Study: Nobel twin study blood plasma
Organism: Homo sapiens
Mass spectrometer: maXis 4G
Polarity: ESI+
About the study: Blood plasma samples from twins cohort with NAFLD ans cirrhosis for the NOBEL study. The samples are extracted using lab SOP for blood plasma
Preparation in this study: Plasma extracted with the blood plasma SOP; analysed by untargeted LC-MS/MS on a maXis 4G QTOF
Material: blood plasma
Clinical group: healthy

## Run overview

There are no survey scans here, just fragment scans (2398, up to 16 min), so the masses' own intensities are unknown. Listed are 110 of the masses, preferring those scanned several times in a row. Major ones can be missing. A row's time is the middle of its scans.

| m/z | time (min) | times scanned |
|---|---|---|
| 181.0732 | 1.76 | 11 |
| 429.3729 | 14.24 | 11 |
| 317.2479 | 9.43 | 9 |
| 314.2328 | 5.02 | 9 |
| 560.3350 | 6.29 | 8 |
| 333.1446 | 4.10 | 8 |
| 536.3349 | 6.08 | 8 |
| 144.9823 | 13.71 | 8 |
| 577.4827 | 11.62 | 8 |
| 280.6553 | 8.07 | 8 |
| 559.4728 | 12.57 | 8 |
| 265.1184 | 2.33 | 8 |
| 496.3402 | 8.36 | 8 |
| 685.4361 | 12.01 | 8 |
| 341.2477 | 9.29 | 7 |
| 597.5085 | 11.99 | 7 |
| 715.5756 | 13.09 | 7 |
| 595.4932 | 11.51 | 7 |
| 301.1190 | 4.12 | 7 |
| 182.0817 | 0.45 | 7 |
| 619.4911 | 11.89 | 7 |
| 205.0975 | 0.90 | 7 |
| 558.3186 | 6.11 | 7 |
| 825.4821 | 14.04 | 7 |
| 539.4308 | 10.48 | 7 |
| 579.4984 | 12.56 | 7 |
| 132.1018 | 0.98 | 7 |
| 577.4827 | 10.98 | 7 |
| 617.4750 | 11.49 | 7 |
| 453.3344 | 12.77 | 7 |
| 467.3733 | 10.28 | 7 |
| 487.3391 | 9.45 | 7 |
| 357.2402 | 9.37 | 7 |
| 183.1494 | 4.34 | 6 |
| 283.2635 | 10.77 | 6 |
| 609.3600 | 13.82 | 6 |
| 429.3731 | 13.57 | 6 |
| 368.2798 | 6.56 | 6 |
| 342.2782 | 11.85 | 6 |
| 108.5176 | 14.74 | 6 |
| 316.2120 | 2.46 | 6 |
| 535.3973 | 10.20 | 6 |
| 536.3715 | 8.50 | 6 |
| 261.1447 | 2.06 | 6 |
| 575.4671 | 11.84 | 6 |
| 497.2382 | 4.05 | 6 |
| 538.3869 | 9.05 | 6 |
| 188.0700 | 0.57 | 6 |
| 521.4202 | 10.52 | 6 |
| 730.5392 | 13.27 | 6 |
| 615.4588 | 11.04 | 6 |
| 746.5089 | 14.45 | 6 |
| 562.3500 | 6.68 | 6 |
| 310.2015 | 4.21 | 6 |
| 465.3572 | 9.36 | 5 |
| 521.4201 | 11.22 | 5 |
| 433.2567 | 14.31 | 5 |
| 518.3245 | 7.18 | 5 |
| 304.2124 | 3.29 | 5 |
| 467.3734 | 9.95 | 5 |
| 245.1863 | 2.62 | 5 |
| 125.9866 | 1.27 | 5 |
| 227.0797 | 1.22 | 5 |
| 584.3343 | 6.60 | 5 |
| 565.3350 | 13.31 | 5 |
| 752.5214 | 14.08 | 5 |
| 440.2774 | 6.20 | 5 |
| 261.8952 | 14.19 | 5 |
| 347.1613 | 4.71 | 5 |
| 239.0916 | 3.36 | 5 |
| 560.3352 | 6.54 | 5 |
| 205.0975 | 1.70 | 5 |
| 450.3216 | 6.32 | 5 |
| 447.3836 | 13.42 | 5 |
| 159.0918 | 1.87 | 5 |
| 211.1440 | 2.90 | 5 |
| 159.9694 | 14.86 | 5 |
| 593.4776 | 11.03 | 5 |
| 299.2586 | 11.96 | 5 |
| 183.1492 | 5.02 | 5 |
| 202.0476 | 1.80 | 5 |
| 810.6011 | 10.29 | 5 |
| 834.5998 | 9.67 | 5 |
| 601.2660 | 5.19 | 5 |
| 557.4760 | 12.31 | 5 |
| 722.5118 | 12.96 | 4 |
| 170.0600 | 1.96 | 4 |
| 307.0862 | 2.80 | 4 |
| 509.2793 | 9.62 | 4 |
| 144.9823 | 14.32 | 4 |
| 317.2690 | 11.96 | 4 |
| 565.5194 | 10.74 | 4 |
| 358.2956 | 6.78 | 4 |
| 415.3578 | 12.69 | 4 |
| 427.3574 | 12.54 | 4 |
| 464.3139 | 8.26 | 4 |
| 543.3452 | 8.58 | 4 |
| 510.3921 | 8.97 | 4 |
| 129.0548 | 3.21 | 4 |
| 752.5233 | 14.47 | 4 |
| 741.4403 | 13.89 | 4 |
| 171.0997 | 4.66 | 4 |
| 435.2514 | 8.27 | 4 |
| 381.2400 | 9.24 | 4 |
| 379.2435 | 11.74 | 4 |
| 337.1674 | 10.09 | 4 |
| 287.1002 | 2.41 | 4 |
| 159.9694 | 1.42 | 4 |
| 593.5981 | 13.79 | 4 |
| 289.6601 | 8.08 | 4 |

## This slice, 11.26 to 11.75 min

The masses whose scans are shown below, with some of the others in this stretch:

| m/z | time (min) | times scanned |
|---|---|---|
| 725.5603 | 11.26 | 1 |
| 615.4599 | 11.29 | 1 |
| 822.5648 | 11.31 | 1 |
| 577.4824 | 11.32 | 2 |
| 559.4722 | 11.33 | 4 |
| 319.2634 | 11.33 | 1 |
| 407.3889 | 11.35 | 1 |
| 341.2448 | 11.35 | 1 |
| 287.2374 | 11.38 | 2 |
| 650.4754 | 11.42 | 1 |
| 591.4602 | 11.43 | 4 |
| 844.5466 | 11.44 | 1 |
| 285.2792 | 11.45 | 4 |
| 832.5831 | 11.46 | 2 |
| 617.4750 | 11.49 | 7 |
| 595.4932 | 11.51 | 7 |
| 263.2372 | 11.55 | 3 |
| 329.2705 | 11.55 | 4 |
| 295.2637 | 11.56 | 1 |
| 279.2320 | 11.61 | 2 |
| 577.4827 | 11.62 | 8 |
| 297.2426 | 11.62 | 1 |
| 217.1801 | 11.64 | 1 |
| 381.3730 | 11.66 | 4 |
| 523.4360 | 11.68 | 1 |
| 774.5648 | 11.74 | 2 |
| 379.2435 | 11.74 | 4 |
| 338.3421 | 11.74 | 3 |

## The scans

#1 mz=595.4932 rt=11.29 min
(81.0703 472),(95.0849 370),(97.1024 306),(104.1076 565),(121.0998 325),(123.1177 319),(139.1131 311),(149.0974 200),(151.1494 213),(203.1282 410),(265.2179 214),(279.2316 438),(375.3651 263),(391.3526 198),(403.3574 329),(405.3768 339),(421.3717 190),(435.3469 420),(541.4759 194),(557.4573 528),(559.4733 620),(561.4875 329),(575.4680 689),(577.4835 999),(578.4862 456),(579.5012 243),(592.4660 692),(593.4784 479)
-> Ion formula C36H67O6+; adduct and structure open.

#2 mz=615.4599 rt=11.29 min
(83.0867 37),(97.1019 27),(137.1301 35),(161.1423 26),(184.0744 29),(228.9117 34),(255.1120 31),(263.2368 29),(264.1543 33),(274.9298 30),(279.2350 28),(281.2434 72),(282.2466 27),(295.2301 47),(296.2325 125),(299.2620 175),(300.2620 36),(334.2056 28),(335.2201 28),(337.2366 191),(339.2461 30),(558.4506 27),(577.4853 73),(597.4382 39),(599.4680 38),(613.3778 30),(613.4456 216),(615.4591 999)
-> Tentative composition C36H64NaO6+. This scan alone may not settle the call.

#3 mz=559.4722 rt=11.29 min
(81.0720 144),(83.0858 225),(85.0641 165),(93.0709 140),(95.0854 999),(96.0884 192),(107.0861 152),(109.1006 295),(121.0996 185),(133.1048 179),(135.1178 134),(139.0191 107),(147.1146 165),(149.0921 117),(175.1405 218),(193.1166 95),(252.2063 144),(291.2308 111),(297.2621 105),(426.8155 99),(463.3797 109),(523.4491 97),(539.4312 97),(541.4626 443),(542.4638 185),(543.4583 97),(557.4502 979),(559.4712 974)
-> Ion formula C36H63O4+; adduct and structure open.

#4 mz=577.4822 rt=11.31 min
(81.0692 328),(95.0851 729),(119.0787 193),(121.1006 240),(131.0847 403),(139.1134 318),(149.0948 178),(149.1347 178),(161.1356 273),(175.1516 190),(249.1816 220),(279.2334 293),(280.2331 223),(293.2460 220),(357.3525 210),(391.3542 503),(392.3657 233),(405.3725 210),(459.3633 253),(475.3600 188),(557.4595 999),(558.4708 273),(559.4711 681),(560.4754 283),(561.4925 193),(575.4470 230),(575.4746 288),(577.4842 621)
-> Tentative composition C36H65O5+.

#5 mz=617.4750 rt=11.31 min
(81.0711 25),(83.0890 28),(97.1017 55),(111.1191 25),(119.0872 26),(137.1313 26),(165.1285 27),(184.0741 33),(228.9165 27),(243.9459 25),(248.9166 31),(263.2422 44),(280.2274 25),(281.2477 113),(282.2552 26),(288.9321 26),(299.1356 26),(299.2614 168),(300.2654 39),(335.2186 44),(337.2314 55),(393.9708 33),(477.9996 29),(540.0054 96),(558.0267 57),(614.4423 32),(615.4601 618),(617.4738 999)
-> Tentative composition C36H66NaO6+. This scan alone may not settle the call.

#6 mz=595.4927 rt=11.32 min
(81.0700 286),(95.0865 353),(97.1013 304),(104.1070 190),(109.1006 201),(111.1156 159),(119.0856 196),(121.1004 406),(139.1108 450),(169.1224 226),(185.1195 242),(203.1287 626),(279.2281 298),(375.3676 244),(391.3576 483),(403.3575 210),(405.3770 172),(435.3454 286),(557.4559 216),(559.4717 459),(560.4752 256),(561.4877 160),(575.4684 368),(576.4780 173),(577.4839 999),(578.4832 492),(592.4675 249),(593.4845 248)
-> Tentative composition C36H67O6+. (p = 0.70).
Annotated peaks:
  m/z 81.0700 C6H9+
  m/z 95.0865 C7H11+
  m/z 97.1013 C7H13+
  m/z 109.1006 C8H13+
  m/z 119.0856 C9H11+
  m/z 121.1004 C9H13+
  m/z 169.1224 C10H17O2+
  m/z 203.1287 C10H19O4+
  m/z 391.3576 C26H47O2+
  m/z 403.3575 C27H47O2+
  m/z 435.3454 C27H47O4+
  m/z 559.4717 C36H63O4+
  m/z 577.4839 C36H65O5+

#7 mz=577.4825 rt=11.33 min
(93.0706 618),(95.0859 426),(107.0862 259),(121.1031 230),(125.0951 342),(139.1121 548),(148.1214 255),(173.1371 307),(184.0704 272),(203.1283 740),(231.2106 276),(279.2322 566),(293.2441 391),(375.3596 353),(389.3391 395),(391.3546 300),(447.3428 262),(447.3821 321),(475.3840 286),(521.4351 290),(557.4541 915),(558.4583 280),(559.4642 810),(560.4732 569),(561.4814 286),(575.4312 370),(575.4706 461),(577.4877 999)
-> Fragments with one fitting formula: 139.1121 C9H15O+, 107.0862 C8H11+, 95.0859 C7H11+.

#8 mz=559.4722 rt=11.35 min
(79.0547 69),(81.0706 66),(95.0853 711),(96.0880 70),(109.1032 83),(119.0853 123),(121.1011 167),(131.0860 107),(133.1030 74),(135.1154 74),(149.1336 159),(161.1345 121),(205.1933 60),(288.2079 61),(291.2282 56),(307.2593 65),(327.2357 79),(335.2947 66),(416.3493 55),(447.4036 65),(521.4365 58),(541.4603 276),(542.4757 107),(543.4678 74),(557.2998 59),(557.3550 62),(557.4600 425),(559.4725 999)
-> Ion formula C36H63O4+; adduct and structure open. (p = 0.93).
Annotated peaks:
  m/z 79.0547 C6H7+
  m/z 81.0706 C6H9+
  m/z 95.0853 C7H11+
  m/z 119.0853 C9H11+
  m/z 121.1011 C9H13+
  m/z 131.0860 C10H11+
  m/z 335.2947 C22H39O2+
  m/z 541.4603 C36H61O3+
  m/z 559.4725 C36H63O4+ (precursor)

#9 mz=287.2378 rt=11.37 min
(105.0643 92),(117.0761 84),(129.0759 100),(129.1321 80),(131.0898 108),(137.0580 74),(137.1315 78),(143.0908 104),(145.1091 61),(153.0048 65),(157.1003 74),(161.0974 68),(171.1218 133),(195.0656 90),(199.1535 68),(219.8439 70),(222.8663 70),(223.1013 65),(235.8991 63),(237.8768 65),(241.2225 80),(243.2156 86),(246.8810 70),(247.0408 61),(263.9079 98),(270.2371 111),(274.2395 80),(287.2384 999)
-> Tentative composition C20H31O+. This scan alone may not settle the call.

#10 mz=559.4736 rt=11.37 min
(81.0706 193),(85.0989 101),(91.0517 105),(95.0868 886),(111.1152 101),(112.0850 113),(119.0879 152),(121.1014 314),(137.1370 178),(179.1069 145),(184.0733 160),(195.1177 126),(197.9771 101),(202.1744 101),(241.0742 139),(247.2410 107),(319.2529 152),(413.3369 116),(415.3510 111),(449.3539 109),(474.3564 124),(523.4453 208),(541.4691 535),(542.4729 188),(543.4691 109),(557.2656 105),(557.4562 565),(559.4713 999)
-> Ion formula C36H63O4+; adduct and structure open. This scan alone may not settle the call.

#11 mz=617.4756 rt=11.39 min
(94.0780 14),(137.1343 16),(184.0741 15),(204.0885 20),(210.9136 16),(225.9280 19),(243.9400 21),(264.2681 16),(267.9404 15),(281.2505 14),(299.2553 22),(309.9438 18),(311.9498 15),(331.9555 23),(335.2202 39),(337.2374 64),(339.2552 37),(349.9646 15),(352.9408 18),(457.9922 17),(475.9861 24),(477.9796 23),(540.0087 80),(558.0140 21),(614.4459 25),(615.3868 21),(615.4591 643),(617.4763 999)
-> Tentative composition C36H66NaO6+.

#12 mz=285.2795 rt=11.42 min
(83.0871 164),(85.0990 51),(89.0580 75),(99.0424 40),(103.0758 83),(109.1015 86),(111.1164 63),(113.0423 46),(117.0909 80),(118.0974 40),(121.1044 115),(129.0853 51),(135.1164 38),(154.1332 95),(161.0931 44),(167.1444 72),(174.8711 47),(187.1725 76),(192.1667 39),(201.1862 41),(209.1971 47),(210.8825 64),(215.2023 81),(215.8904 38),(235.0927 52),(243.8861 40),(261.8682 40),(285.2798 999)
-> Ion formula C18H37O2+; adduct and structure open. This scan alone may not settle the call.

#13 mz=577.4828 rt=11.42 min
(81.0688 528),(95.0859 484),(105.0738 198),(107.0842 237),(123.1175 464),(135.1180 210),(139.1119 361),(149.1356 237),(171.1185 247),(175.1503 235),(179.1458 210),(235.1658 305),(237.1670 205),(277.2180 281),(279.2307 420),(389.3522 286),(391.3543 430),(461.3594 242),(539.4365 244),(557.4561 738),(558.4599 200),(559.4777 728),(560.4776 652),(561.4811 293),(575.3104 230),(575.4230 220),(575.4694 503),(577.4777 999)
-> Fragments with one fitting formula: 139.1119 C9H15O+, 123.1175 C9H15+, 95.0859 C7H11+.

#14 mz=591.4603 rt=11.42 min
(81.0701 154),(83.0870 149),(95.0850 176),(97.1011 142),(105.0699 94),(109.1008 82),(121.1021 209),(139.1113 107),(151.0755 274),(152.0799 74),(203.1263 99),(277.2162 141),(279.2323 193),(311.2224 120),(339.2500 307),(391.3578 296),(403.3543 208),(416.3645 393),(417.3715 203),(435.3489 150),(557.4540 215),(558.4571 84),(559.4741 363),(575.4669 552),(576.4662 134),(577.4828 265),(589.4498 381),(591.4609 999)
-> Fragments with one fitting formula: 151.0755 C9H11O2+, 109.1008 C8H13+, 105.0699 C8H9+, 97.1011 C7H13+, 95.0850 C7H11+, 81.0701 C6H9+.

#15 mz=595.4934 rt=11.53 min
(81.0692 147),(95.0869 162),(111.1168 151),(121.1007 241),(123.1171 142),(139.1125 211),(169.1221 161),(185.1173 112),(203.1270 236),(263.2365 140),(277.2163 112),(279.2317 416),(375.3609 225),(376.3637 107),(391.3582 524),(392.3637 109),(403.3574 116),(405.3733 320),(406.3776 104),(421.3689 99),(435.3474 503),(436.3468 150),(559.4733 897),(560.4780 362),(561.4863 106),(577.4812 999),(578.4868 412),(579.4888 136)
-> C36H67O6+; most likely C36H66O6 as [M+H]+. No structure assigned. (p = 0.82).
Annotated peaks:
  m/z 81.0692 C6H9+
  m/z 111.1168 C8H15+
  m/z 121.1007 C9H13+
  m/z 123.1171 C9H15+
  m/z 139.1125 C9H15O+
  m/z 169.1221 C10H17O2+
  m/z 185.1173 C10H17O3+
  m/z 203.1270 C10H19O4+
  m/z 263.2365 C18H31O+
  m/z 277.2163 C18H29O2+
  m/z 279.2317 C18H31O2+
  m/z 375.3609 C26H47O+
  m/z 391.3582 C26H47O2+
  m/z 403.3574 C27H47O2+
  m/z 405.3733 C27H49O2+
  m/z 421.3689 C27H49O3+
  m/z 435.3474 C27H47O4+
  m/z 559.4733 C36H63O4+
  m/z 577.4812 C36H65O5+

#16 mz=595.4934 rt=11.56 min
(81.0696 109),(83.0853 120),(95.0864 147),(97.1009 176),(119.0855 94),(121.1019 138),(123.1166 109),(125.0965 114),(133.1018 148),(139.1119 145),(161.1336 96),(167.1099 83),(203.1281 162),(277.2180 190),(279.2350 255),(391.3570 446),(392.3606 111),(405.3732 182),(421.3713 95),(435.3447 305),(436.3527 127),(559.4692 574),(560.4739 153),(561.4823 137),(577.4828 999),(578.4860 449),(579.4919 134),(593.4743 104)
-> Ion formula C36H67O6+; adduct and structure open. (p = 0.91).
Annotated peaks:
  m/z 81.0696 C6H9+
  m/z 83.0853 C6H11+
  m/z 95.0864 C7H11+
  m/z 97.1009 C7H13+
  m/z 119.0855 C9H11+
  m/z 121.1019 C9H13+
  m/z 123.1166 C9H15+
  m/z 125.0965 C8H13O+
  m/z 133.1018 C10H13+
  m/z 139.1119 C9H15O+
  m/z 203.1281 C10H19O4+
  m/z 391.3570 C26H47O2+
  m/z 405.3732 C27H49O2+
  m/z 577.4828 C36H65O5+

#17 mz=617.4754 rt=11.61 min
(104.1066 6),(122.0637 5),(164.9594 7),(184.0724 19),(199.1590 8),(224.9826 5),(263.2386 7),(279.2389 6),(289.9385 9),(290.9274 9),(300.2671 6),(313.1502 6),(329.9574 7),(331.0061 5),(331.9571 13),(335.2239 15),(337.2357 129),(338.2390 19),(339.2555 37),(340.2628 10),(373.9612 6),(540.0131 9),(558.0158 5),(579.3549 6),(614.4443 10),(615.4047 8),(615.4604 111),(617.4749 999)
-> Elutes with scan 15, and the two masses fit one molecule, C36H66O6, as [M+H]+ there and [M+Na]+ here. That would make the ion C36H66NaO6+.

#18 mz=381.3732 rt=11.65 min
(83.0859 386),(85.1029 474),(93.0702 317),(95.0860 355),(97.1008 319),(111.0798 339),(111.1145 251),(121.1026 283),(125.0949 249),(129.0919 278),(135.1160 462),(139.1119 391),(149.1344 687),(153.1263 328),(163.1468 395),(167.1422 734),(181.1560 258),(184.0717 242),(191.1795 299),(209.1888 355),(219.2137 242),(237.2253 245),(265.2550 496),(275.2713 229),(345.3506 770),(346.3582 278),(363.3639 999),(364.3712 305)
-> Ion formula C25H49O2+; adduct and structure open. This scan alone may not settle the call.

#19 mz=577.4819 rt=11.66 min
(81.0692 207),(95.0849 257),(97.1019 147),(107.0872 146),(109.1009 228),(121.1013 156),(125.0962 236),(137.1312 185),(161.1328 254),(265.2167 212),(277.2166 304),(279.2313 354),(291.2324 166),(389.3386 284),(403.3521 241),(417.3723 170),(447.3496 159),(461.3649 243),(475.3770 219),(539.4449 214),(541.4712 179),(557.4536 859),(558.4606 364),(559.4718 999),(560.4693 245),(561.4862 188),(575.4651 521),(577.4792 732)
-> Mass differences fit H2O to 559.4718. Fragments with one fitting formula: 161.1328 C12H17+, 125.0962 C8H13O+, 121.1013 C9H13+, 109.1009 C8H13+.

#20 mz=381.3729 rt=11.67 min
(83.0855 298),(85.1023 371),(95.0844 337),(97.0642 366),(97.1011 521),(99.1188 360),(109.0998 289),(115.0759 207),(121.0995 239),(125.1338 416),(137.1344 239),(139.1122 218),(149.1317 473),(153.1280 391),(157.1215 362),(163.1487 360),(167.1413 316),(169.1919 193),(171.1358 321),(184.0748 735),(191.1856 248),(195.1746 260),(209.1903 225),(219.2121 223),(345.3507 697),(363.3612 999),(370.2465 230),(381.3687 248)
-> Mass differences fit 2 H2O to 345.3507. Fragments with one fitting formula: 163.1487 C12H19+, 153.1280 C10H17O+, 139.1122 C9H15O+, 115.0759 C6H11O2+, 97.1011 C7H13+, 83.0855 C6H11+.

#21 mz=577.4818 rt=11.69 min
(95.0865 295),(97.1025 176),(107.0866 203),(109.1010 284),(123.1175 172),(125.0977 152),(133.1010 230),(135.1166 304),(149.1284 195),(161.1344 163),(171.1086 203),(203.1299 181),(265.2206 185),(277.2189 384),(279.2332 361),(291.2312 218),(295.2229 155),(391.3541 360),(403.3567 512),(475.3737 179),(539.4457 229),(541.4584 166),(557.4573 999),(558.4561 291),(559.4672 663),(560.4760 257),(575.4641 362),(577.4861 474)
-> Tentative composition C36H65O5+. This scan alone may not settle the call.

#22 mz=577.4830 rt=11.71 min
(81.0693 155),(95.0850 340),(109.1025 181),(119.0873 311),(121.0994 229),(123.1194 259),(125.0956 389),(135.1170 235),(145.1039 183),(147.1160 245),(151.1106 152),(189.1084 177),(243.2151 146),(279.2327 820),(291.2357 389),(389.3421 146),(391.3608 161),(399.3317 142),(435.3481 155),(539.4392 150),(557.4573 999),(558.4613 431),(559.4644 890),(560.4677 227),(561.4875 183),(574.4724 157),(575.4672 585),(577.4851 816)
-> Tentative composition C36H65O5+. This scan alone may not settle the call.

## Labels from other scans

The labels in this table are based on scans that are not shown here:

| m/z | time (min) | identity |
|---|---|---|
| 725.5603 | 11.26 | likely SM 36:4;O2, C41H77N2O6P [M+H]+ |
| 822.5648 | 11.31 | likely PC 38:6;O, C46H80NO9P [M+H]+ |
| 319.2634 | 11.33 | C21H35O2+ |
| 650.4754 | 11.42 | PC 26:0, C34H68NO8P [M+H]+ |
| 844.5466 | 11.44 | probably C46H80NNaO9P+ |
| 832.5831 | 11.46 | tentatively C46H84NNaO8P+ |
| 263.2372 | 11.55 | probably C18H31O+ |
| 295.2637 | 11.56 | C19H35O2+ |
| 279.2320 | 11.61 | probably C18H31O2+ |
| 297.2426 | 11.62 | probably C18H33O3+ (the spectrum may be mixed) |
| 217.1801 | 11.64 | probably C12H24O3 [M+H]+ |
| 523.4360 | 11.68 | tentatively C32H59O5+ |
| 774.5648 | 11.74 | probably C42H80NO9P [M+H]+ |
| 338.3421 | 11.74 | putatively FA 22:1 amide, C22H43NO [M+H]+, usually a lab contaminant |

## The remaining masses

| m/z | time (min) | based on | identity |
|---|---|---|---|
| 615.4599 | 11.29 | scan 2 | tentatively C36H64NaO6+ |
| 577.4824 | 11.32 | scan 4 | tentatively C36H65O5+ |
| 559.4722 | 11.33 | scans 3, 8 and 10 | probably C36H63O4+ |
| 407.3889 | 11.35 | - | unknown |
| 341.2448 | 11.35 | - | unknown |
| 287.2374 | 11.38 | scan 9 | tentatively C20H31O+ |
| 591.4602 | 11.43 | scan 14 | unknown |
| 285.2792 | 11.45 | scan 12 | probably C18H37O2+ |
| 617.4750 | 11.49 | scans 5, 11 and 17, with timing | probably [M+Na]+ of the molecule that gives 595.4932 (C36H66O6) |
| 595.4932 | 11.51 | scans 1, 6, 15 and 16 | probably C36H66O6 [M+H]+ |
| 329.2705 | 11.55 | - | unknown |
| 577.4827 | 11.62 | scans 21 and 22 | tentatively C36H65O5+ |
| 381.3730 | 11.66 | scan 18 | probably C25H49O2+ |
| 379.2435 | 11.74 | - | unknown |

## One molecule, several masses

- At 11.51 min, 2 masses probably come from one molecule, C36H66O6: 595.4932 [M+H]+ and 617.4750 [M+Na]+.